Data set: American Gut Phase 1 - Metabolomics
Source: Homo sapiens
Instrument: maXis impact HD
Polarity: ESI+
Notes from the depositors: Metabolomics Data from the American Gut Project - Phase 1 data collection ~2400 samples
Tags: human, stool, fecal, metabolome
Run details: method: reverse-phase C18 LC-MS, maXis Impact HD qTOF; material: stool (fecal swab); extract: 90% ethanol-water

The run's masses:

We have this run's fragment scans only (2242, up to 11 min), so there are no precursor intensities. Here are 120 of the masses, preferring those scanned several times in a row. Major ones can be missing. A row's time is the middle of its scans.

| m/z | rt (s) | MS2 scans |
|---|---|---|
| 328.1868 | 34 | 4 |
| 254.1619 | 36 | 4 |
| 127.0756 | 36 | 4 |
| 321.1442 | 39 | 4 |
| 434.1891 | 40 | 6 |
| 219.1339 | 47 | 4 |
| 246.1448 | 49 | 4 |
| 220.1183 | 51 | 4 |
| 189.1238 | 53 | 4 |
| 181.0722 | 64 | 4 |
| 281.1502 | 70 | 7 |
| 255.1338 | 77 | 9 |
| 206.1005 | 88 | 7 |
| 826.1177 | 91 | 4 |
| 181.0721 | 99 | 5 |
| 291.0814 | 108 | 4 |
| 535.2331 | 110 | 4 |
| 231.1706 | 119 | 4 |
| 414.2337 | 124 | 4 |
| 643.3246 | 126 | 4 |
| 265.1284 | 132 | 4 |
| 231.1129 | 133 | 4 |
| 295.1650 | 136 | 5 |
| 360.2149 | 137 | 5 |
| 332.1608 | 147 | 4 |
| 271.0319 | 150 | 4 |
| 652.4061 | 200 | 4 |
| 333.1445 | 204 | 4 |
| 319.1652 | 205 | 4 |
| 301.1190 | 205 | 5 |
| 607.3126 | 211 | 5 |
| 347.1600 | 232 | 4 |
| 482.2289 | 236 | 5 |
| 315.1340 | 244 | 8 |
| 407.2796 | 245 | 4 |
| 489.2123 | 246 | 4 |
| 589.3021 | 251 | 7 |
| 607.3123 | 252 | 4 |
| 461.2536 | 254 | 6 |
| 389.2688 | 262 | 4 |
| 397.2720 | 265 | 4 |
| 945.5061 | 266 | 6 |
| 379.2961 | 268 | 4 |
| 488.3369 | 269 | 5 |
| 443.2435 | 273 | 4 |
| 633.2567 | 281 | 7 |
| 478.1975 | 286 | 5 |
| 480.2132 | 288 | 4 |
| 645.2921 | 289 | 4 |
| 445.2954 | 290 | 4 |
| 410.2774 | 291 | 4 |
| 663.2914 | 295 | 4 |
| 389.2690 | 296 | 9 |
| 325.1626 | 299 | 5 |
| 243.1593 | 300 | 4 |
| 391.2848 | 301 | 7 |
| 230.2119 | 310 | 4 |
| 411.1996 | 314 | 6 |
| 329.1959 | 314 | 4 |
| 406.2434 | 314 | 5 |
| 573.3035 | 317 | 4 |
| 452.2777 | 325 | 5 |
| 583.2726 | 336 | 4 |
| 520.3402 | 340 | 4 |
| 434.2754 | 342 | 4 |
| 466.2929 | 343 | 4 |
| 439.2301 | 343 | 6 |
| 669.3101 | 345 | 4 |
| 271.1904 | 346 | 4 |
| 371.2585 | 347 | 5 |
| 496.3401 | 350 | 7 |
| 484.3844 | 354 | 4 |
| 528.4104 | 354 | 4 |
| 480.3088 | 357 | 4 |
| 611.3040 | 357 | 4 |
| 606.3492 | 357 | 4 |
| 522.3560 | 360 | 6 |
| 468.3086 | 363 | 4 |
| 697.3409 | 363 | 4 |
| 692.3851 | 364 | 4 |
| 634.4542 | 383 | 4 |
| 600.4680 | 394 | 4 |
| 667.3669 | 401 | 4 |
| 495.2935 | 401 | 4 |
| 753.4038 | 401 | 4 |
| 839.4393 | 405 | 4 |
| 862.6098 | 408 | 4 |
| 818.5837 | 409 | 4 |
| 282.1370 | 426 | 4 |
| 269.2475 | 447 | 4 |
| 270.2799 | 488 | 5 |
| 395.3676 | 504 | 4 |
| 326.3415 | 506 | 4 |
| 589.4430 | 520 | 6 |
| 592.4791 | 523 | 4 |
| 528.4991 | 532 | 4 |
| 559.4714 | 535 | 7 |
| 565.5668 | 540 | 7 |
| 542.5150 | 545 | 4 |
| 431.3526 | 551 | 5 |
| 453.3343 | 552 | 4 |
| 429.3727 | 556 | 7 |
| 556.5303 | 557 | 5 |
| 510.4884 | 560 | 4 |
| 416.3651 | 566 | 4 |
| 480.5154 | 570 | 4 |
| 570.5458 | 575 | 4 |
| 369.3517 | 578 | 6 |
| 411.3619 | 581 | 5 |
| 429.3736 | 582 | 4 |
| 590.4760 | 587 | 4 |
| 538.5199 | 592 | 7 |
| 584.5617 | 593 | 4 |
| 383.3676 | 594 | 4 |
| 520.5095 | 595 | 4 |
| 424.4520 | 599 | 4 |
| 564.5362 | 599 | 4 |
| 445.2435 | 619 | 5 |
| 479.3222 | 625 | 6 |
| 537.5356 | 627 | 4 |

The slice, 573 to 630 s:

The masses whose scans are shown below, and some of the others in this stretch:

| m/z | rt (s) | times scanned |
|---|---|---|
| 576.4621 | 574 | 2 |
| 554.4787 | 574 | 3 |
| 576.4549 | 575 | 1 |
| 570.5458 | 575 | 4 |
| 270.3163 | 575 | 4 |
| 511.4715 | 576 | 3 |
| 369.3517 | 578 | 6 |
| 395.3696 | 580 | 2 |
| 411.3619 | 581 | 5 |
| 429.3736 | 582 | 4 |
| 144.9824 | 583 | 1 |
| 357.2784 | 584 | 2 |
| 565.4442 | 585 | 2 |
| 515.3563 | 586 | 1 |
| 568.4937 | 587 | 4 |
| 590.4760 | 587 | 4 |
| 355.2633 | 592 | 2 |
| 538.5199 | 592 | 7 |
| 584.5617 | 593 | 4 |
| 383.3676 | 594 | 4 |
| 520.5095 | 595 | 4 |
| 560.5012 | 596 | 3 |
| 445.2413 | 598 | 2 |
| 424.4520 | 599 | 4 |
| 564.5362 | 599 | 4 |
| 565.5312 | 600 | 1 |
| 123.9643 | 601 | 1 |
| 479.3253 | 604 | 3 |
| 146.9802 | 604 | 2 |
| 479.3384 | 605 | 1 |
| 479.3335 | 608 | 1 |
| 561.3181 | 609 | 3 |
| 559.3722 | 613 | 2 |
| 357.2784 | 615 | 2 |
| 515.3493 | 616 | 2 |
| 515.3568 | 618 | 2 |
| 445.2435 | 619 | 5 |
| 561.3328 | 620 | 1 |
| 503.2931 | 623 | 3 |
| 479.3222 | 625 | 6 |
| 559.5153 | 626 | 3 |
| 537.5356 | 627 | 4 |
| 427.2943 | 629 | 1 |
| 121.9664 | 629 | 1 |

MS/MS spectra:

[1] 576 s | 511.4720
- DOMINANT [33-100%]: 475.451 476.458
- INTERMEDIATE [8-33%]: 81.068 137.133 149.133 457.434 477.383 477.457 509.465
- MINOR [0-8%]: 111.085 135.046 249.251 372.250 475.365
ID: Ion formula C32H63O4+; adduct and structure open.
Peak formulas, by exact mass: 137.133 C10H17+; 149.133 C11H17+; 475.451 C32H59O2+ (loss of 2 H2O)

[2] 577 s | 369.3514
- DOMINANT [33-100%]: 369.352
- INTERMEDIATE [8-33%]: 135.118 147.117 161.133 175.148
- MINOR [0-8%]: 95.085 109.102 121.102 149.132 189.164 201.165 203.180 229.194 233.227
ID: Ion formula C27H45+; adduct and structure open. Class: Steroids and steroid derivatives. Possibly formed in the source.
Peak formulas, by exact mass: 95.085 C7H11+; 109.102 C8H13+; 121.102 C9H13+; 135.118 C10H15+; 147.117 C11H15+; 149.132 C11H17+; 161.133 C12H17+; 175.148 C13H19+ (loss of C14H26); 189.164 C14H21+ (loss of C13H24); 203.180 C15H23+ (loss of C12H22); 233.227 C17H29+ (loss of C10H16); 369.352 precursor

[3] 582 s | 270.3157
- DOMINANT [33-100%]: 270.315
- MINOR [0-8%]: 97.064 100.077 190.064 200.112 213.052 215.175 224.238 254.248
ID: Best ion formula, uncertain: C18H40N+.

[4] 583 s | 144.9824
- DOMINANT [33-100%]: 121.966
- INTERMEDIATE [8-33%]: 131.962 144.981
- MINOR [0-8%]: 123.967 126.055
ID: Likely inorganic or metal-containing ion.

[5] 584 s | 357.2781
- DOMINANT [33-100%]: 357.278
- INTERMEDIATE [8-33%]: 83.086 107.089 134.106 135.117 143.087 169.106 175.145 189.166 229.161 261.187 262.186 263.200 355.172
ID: Best ion formula, uncertain: C24H37O2+.

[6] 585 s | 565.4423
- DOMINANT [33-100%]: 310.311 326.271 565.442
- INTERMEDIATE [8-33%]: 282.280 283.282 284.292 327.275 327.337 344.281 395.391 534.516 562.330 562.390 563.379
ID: Best ion formula, uncertain: C32H62NaO6+. Another ion of the same compound would help confirm this. Much of the strong signal is not assigned to this ion.

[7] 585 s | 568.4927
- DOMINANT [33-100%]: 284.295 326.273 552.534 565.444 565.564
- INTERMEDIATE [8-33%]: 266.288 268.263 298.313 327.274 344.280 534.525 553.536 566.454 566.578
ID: Ion formula C34H66NO5+; adduct and structure open. A better scan would help confirm this. Much of the strong signal is not assigned to this ion.

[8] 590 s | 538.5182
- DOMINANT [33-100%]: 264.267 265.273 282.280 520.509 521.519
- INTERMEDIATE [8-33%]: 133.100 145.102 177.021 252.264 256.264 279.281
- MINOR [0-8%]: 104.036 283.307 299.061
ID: Ion formula C34H68NO3+; adduct and structure open.

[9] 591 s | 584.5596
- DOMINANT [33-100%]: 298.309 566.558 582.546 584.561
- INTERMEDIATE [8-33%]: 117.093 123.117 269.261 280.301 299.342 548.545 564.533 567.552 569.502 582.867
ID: Best ion formula, uncertain: C36H74NO4+. A better scan would help confirm this.

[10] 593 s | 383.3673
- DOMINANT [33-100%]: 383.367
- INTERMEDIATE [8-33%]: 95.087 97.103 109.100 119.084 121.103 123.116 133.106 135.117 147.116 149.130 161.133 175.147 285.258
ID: Best ion formula, uncertain: C28H47+.

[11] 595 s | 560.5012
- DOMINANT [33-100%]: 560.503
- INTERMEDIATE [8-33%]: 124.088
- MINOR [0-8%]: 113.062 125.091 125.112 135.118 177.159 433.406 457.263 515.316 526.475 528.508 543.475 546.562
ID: Best ion formula, uncertain: C36H66NO3+. A better scan would help confirm this.

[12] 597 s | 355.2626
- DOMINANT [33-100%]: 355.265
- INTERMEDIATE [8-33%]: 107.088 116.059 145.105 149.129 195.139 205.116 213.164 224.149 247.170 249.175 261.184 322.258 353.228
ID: Ion formula C24H35O2+; adduct and structure open.

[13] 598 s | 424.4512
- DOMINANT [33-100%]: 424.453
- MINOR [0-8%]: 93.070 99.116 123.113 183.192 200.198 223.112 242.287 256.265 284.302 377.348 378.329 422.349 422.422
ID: Best ion formula, uncertain: C28H58NO+.

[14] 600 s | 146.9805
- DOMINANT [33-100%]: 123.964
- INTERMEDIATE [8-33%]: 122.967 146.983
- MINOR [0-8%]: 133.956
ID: Likely inorganic or metal-containing ion.

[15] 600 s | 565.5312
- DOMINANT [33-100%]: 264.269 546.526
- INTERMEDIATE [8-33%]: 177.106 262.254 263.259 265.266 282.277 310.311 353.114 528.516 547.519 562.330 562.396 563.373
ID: Likely formula C35H65NO3 ([M+NH4]+, ion C35H69N2O3+).

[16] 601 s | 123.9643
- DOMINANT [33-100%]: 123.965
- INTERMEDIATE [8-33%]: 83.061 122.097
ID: Likely inorganic or metal-containing ion. A better scan would help confirm this.

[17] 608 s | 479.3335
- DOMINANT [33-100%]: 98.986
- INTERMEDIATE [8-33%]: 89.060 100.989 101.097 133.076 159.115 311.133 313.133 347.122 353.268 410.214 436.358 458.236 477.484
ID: Fragments with one fitting formula: 101.097 C6H13O+, 89.060 C4H9O2+. Often a marker: 89.060 (polyethylene glycol unit); isomers are possible.

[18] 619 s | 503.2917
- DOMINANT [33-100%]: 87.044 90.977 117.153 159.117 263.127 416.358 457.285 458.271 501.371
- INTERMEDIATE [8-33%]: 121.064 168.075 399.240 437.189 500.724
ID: Neutral losses: CH3NO to 458.271. Fragments with one fitting formula: 159.117 C12H15+, 87.044 C4H7O2+.

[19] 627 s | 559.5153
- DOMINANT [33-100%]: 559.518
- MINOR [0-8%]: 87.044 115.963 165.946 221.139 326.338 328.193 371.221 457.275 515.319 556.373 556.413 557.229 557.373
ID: Ion formula C34H68N2NaO2+; adduct and structure open. Another ion of the same compound would help confirm this.

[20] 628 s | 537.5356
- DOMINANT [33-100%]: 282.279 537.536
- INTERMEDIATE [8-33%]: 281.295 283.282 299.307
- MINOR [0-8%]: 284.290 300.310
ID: [M+H]+ of C34H68N2O2; a weak lead is N-[2-(hexadecanoylamino)ethyl]hexadecanamide, CCCCCCCCCCCCCCCC(=O)NCCNC(=O)CCCCCCCCCCCCCCC or something close to it.
Peak formulas, by exact mass: 281.295 C18H37N2+; 282.279 C18H36NO+; 299.307 C18H39N2O+; 537.536 precursor

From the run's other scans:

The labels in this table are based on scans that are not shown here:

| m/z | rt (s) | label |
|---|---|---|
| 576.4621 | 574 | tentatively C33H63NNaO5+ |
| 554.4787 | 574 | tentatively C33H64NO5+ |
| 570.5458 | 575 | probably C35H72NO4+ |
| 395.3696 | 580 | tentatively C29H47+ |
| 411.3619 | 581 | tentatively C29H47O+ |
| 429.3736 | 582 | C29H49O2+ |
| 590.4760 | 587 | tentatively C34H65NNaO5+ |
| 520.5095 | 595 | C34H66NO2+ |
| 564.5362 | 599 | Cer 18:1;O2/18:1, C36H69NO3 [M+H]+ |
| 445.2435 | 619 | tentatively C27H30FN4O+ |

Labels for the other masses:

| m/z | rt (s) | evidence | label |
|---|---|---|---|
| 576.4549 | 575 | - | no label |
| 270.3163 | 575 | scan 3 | tentatively C18H40N+ |
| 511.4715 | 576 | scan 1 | C32H63O4+ |
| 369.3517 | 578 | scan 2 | C27H45+ |
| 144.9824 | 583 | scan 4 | probably an inorganic or metal-containing ion |
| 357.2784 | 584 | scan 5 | tentatively C24H37O2+ |
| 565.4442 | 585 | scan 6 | tentatively C32H62NaO6+ (the spectrum may be mixed) |
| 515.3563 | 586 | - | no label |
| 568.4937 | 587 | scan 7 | probably C34H66NO5+ (the spectrum may be mixed) |
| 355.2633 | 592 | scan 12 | probably C24H35O2+ |
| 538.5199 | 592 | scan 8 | probably C34H68NO3+ |
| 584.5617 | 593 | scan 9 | tentatively C36H74NO4+ |
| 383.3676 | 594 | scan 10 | tentatively C28H47+ |
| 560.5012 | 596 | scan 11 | tentatively C36H66NO3+ |
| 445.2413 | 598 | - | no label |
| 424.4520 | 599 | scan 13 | tentatively C28H58NO+ |
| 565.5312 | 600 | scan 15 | probably C35H65NO3 [M+NH4]+ |
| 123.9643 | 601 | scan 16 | probably an inorganic or metal-containing ion |
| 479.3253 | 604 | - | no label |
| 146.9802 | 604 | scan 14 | probably an inorganic or metal-containing ion |
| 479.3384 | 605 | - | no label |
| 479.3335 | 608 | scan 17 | no label |
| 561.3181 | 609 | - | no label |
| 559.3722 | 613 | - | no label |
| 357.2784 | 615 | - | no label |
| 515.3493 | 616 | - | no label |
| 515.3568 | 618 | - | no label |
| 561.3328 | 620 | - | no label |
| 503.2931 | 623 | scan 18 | no label |
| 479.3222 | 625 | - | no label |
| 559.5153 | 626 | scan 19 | probably C34H68N2NaO2+ |
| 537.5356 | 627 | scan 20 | tentatively N-[2-(hexadecanoylamino)ethyl]hexadecanamide or an isomer, C34H68N2O2 [M+H]+, usually a lab contaminant |
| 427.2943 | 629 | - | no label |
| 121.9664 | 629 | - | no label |